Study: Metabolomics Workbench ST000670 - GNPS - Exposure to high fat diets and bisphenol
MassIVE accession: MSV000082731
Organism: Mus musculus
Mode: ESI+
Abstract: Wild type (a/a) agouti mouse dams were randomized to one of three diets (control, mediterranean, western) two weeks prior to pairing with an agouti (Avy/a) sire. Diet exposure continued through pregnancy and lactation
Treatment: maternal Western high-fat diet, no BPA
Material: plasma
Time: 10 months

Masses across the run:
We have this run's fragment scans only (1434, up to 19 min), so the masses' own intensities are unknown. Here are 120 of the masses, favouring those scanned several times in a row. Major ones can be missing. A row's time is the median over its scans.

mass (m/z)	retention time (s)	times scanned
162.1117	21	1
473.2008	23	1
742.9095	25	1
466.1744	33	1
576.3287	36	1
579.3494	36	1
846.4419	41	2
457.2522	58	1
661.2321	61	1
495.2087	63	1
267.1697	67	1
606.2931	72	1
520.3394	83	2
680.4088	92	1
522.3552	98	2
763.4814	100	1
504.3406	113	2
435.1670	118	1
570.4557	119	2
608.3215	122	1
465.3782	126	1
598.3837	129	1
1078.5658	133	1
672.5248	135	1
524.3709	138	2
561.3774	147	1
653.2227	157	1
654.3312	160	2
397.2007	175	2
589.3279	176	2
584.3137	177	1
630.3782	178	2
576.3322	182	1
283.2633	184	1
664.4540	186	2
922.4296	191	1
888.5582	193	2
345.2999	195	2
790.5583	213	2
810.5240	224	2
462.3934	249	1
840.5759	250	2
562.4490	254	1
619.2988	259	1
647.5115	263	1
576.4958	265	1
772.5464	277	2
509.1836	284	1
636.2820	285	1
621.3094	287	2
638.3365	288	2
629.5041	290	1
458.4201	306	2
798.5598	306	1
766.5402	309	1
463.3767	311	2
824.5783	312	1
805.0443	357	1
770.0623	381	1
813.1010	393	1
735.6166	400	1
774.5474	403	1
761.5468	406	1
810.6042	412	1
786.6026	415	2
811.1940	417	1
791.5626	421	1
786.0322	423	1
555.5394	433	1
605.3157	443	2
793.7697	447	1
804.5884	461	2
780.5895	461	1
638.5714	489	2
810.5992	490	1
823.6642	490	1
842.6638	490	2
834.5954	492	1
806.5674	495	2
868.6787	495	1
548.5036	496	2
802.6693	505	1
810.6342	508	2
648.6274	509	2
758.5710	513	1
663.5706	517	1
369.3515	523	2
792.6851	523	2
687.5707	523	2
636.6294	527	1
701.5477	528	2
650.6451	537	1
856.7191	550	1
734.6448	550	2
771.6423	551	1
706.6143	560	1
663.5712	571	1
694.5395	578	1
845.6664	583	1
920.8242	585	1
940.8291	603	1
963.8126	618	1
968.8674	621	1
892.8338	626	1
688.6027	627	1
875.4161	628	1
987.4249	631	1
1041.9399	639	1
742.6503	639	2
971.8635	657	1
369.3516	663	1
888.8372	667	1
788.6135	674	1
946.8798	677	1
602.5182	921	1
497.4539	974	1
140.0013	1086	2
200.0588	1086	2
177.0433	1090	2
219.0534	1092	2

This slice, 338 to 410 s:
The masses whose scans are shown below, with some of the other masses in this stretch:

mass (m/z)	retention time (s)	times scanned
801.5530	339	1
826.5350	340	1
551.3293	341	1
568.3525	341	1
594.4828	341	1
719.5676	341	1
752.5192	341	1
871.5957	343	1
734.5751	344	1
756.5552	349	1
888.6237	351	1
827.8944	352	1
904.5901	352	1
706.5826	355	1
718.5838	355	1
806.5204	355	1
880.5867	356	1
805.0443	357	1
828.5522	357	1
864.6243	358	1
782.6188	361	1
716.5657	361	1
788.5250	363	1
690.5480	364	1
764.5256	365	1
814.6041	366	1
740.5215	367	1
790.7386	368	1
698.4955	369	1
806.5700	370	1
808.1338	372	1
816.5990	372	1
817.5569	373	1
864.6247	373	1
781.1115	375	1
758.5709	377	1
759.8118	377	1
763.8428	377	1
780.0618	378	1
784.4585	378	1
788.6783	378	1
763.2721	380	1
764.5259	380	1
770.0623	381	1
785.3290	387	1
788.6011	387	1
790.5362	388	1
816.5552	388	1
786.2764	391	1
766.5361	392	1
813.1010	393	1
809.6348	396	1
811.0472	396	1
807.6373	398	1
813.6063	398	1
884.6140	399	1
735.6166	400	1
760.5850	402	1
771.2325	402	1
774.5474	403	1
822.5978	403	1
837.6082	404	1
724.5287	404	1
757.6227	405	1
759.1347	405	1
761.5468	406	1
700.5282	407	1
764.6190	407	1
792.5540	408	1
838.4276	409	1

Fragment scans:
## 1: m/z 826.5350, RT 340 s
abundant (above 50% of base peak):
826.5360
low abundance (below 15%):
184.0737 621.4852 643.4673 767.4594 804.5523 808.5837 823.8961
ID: Ion formula C46H78NNaO8P+; adduct and structure open. Class: Glycerophospholipids.
Fragment ions: m/z 767.4594 C43H69NaO8P+ | m/z 826.5360 C46H78NNaO8P+ (precursor)

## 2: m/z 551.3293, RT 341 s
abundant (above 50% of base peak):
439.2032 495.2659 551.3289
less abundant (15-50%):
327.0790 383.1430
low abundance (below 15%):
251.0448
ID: Tentatively bis(2,4-ditert-butylphenyl) phenyl phosphate, CC(C)(C)c1ccc(OP(=O)(Oc2ccccc2)Oc2ccc(C(C)(C)C)cc2C(C)(C)C)c(C(C)(C)C)c1 (C34H47O4P, [M+H]+). Class: Organic phosphoric acids and derivatives.
Fragment ions: m/z 327.0790 C18H16O4P+ | m/z 383.1430 C22H24O4P+ | m/z 439.2032 C26H32O4P+ | m/z 495.2659 C30H40O4P+ | m/z 551.3289 C34H48O4P+ (precursor)
Ranked candidates for C34H47O4P [M+H]+: bis(2,4-ditert-butylphenyl) phenyl phosphate, CC(C)(C)c1ccc(OP(=O)(Oc2ccccc2)Oc2ccc(C(C)(C)C)cc2C(C)(C)C)c(C(C)(C)C)c1: 55% | not listed: 45%

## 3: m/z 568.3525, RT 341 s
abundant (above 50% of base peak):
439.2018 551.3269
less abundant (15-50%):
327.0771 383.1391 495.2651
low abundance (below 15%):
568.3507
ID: Appears at about the same time as scan 2, and together they fit one molecule, C34H47O4P, as [M+H]+ there and [M+NH4]+ here. So this ion is probably C34H51NO4P+.
Fragment ions: m/z 327.0771 C18H16O4P+ | m/z 383.1391 C22H24O4P+ | m/z 439.2018 C26H32O4P+ | m/z 495.2651 C30H40O4P+ | m/z 551.3269 C34H48O4P+ | m/z 568.3507 C34H51NO4P+ (precursor)
Ranked candidates for C34H47O4P [M+NH4]+: bis(2,4-ditert-butylphenyl) phenyl phosphate, CC(C)(C)c1ccc(OP(=O)(Oc2ccccc2)Oc2ccc(C(C)(C)C)cc2C(C)(C)C)c(C(C)(C)C)c1: 22% | CC(C)(C)c1ccc(OP(=O)(Oc2ccc(C(C)(C)C)cc2)Oc2ccc(C(C)(C)C)cc2C(C)(C)C)cc1 (in silico): 12% | not listed: 66%

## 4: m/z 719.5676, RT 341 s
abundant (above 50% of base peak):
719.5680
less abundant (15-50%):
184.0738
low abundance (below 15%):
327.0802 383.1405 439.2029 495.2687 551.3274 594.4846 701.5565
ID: C39H80N2O7P+; most likely C39H79N2O7P as [M+H]+. No structure assigned. A better scan would help confirm this.
Fragment ions: m/z 594.4846 C32H69NO6P+ | m/z 701.5565 C39H78N2O6P+ | m/z 719.5680 C39H80N2O7P+ (precursor)

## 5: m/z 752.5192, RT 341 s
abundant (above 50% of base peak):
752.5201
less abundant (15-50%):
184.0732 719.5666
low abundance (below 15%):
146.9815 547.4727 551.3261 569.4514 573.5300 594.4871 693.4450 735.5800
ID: Ion formula probably C40H76NNaO8P+.

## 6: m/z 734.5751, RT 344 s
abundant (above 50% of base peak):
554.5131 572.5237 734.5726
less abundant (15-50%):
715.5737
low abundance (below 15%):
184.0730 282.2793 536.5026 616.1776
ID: Tentative: HexCer 34:0;O4 (C40H79NO10, [M+H]+). Only the total of carbons and double bonds is known. (hexosylceramide).
Fragment ions: m/z 282.2793 C18H36NO+ | m/z 536.5026 C34H66NO3+ | m/z 554.5131 C34H68NO4+ | m/z 572.5237 C34H70NO5+ | m/z 734.5726 C40H80NO10+ (precursor)

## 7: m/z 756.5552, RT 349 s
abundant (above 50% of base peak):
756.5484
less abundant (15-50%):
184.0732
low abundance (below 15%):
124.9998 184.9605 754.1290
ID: [M+H]+ of PC 34:3, C42H78NO8P (rule-based lipid annotation).
Fragment ions: m/z 124.9998 C2H6O4P+ | m/z 756.5484 C42H79NO8P+ (precursor)

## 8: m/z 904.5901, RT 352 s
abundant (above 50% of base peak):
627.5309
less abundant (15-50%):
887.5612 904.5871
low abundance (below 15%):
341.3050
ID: Lipid: PI 38:4 (C47H83O13P, [M+NH4]+).
Fragment ions: m/z 341.3050 C21H41O3+ | m/z 887.5612 C47H84O13P+ | m/z 904.5871 C47H87NO13P+ (precursor)

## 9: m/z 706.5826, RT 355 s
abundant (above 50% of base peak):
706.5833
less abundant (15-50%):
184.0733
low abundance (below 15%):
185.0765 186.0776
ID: Formula candidates: C38H81N3O6P+ 0.23.

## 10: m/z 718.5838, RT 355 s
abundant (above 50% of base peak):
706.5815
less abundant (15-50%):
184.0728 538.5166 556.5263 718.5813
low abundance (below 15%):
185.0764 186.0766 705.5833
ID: A weak lead: HexCer 34:0;O3, C40H79NO9, [M+H]+.
Fragment ions: m/z 556.5263 C38H68O2+• | m/z 718.5813 C40H80NO9+ (precursor)

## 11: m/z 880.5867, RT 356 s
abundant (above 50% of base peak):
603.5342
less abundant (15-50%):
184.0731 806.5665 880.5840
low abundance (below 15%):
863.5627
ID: Ion formula probably C45H87NO13P+. A better scan would help confirm this.
Fragment ions: m/z 603.5342 C39H71O4+ | m/z 863.5627 C45H84O13P+ | m/z 880.5840 C45H87NO13P+ (precursor)

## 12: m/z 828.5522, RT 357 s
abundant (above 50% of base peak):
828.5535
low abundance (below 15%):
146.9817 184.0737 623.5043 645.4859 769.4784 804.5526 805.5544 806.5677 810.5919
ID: C46H80NNaO8P+; most likely C46H80NO8P as [M+Na]+. No structure assigned. Class: Glycerophospholipids.
Fragment ions: m/z 146.9817 C2H5NaO4P+ | m/z 769.4784 C43H71NaO8P+ | m/z 828.5535 C46H80NNaO8P+ (precursor)

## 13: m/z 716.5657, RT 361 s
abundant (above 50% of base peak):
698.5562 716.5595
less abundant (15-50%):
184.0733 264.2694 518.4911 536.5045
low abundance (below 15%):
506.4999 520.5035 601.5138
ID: Mass differences fit H2O to 698.5562, C6H12O6 to 536.5045.

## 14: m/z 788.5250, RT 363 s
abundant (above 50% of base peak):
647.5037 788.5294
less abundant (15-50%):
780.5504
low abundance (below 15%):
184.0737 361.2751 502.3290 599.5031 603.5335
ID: Ion formula C45H75NO8P+; adduct and structure open.
Fragment ions: m/z 361.2751 C23H37O3+ | m/z 502.3290 C26H49NO6P+ | m/z 599.5031 C39H67O4+ | m/z 603.5335 C39H71O4+ | m/z 647.5037 C43H67O4+ | m/z 788.5294 C45H75NO8P+ (precursor)

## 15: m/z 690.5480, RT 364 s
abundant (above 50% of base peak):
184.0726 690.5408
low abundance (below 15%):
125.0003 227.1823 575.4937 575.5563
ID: Lipid PC O-30:1 (C38H76NO7P, [M+H]+); chains and positions are not fixed.
Fragment ions: m/z 125.0003 C2H6O4P+ | m/z 575.5563 C35H76O3P+ | m/z 690.5408 C38H77NO7P+ (precursor)

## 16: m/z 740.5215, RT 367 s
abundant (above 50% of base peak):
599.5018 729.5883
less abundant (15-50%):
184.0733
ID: Ion formula C41H75NO8P+; adduct and structure open. Class: Glycerophospholipids.
Fragment ions: m/z 599.5018 C39H67O4+

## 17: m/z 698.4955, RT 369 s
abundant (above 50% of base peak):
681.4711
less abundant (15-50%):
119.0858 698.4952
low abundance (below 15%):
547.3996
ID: Ion formula probably C42H68NO7+.
Fragment ions: m/z 119.0858 C9H11+ | m/z 547.3996 C33H55O6+ | m/z 681.4711 C42H65O7+ | m/z 698.4952 C42H68NO7+ (precursor)
Ranked candidates for C42H64O7 [M+NH4]+: CCCCCCCCCCCCCCCCCC(=O)OCC(O)C1OC(c2ccc(C)c(C)c2)OC2COC(c3ccc(C)c(C)c3)OC21: 14% | not listed: 86%

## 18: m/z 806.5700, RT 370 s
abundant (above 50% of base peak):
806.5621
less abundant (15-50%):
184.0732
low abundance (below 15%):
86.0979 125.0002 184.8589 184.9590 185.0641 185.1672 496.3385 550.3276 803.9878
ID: Level 3: PC 38:6 | C46H80NO8P | [M+H]+.
Fragment ions: m/z 125.0002 C2H6O4P+ | m/z 496.3385 C24H51NO7P+ | m/z 550.3276 C30H49NO6P+ | m/z 806.5621 C46H81NO8P+ (precursor)

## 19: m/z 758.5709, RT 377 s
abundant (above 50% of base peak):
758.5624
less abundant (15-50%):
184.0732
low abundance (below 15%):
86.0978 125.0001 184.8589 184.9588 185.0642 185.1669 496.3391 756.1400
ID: [M+H]+ of PC 34:2, C42H80NO8P (rule-based lipid annotation).
Fragment ions: m/z 125.0001 C2H6O4P+ | m/z 496.3391 C24H51NO7P+ | m/z 758.5624 C42H81NO8P+ (precursor)

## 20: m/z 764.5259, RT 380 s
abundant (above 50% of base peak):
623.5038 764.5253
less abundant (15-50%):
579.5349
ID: Ion formula probably C43H75NO8P+. Class: Glycerophospholipids. A better scan would help confirm this.
Fragment ions: m/z 579.5349 C37H71O4+ | m/z 623.5038 C41H67O4+ | m/z 764.5253 C43H75NO8P+ (precursor)

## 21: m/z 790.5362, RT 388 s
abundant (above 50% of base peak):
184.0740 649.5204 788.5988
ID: Ion formula probably C45H77NO8P+.
Fragment ions: m/z 649.5204 C43H69O4+

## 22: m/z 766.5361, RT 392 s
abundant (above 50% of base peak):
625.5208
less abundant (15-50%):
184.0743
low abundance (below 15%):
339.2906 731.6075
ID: Ion formula C43H77NO8P+; adduct and structure open. Class: Glycerophospholipids.
Fragment ions: m/z 339.2906 C21H39O3+ | m/z 625.5208 C41H69O4+

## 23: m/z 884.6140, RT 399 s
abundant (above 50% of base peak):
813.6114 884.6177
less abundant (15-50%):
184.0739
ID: Ion formula probably C52H87NO8P+. A better scan would help confirm this.

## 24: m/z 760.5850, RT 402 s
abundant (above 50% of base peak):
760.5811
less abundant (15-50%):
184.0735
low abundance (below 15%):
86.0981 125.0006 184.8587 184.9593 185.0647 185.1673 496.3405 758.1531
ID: Level 3: PC 34:1 | C42H82NO8P | [M+H]+.
Fragment ions: m/z 125.0006 C2H6O4P+ | m/z 496.3405 C24H51NO7P+ | m/z 760.5811 C42H83NO8P+ (precursor)

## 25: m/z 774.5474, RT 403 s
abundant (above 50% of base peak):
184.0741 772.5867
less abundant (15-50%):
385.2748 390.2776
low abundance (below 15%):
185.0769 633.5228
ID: Ion formula probably C45H77NO7P+.
Fragment ions: m/z 385.2748 C25H37O3+

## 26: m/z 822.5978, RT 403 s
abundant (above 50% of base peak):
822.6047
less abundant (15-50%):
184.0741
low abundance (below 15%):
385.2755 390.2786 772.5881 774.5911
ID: Ion formula probably C47H85NO8P+. A better scan would help confirm this.
Fragment ions: m/z 385.2755 C25H37O3+ | m/z 772.5881 C43H83NO8P+ | m/z 822.6047 C47H85NO8P+ (precursor)

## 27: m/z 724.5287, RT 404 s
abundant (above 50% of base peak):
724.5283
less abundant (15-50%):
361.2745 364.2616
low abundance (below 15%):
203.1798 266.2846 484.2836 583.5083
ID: A weak lead: PE O-36:5, C41H74NO7P, [M+H]+.
Fragment ions: m/z 203.1798 C15H23+ | m/z 266.2846 C18H36N+ | m/z 361.2745 C23H37O3+ | m/z 364.2616 C18H39NO4P+ | m/z 484.2836 C25H43NO6P+ | m/z 583.5083 C39H67O3+ | m/z 724.5283 C41H75NO7P+ (precursor)

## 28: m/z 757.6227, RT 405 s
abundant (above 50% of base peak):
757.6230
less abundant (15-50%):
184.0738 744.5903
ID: [M+H]+ of SM 38:2;O2, C43H85N2O6P (rule-based lipid annotation). Only the total of carbons and double bonds is known.

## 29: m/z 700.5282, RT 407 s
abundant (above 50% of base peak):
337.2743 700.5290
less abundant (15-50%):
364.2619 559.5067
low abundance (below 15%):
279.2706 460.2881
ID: A weak lead: PE O-34:3, C39H74NO7P, [M+H]+.
Fragment ions: m/z 279.2706 C19H35O+ | m/z 337.2743 C21H37O3+ | m/z 364.2619 C18H39NO4P+ | m/z 559.5067 C37H67O3+ | m/z 700.5290 C39H75NO7P+ (precursor)

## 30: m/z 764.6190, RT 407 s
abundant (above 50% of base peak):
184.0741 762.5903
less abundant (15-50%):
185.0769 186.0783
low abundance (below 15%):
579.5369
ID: A weak lead: PC O-34:0;O, C42H86NO8P, [M+H]+.

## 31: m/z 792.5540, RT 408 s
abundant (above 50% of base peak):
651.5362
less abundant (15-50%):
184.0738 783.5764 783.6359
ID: Ion formula probably C45H79NO8P+. A better scan would help confirm this.
Fragment ions: m/z 651.5362 C43H71O4+

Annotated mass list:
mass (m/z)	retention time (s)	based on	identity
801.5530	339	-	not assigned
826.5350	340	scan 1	C46H78NNaO8P+
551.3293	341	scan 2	tentatively bis(2,4-ditert-butylphenyl) phenyl phosphate, C34H47O4P [M+H]+, usually a lab contaminant
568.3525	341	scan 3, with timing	probably [M+NH4]+ of the molecule that gives 551.3293 (tentatively bis(2,4-ditert-butylphenyl) phenyl phosphate), usually a lab contaminant
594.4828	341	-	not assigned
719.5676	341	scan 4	probably C39H79N2O7P [M+H]+
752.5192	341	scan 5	tentatively C40H76NNaO8P+
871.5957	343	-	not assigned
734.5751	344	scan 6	tentatively HexCer 34:0;O4 or an isomer, C40H79NO10 [M+H]+
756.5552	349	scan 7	PC 34:3, C42H78NO8P [M+H]+
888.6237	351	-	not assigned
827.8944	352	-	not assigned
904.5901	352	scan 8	PI 38:4, C47H83O13P [M+NH4]+
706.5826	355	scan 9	not assigned
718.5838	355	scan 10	tentatively HexCer 34:0;O3, C40H79NO9 [M+H]+
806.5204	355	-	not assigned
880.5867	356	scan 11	tentatively C45H87NO13P+
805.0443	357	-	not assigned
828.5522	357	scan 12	probably C46H80NO8P [M+Na]+
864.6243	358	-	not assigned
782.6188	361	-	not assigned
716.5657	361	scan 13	not assigned
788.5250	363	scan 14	C45H75NO8P+
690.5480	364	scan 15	PC O-30:1, C38H76NO7P [M+H]+
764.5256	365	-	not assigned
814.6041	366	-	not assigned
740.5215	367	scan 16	C41H75NO8P+
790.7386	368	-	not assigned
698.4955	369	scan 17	tentatively C42H68NO7+
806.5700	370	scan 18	PC 38:6, C46H80NO8P [M+H]+
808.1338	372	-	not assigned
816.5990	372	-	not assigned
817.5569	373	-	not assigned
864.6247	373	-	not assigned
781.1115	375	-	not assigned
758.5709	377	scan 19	PC 34:2, C42H80NO8P [M+H]+
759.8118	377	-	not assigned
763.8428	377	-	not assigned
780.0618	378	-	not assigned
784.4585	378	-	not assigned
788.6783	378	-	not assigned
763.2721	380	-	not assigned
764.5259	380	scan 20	tentatively C43H75NO8P+
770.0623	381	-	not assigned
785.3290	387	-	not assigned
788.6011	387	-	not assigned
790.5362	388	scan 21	tentatively C45H77NO8P+
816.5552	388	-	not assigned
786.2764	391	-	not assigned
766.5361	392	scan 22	C43H77NO8P+
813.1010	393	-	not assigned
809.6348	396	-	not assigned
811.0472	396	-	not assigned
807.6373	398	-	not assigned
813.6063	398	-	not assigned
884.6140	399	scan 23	tentatively C52H87NO8P+
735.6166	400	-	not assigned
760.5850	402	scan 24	PC 34:1, C42H82NO8P [M+H]+
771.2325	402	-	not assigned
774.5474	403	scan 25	tentatively C45H77NO7P+
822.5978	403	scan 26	tentatively C47H85NO8P+
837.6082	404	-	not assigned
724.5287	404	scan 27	tentatively PE O-36:5, C41H74NO7P [M+H]+
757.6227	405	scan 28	SM 38:2;O2, C43H85N2O6P [M+H]+
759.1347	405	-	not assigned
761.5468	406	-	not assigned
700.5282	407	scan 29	tentatively PE O-34:3, C39H74NO7P [M+H]+
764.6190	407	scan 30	tentatively PC O-34:0;O, C42H86NO8P [M+H]+
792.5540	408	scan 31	tentatively C45H79NO8P+
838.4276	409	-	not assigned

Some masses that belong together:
- At 341 s, 2 masses probably come from one molecule, tentatively bis(2,4-ditert-butylphenyl) phenyl phosphate (C34H47O4P), usually a lab contaminant: 551.3293 [M+H]+ and 568.3525 [M+NH4]+.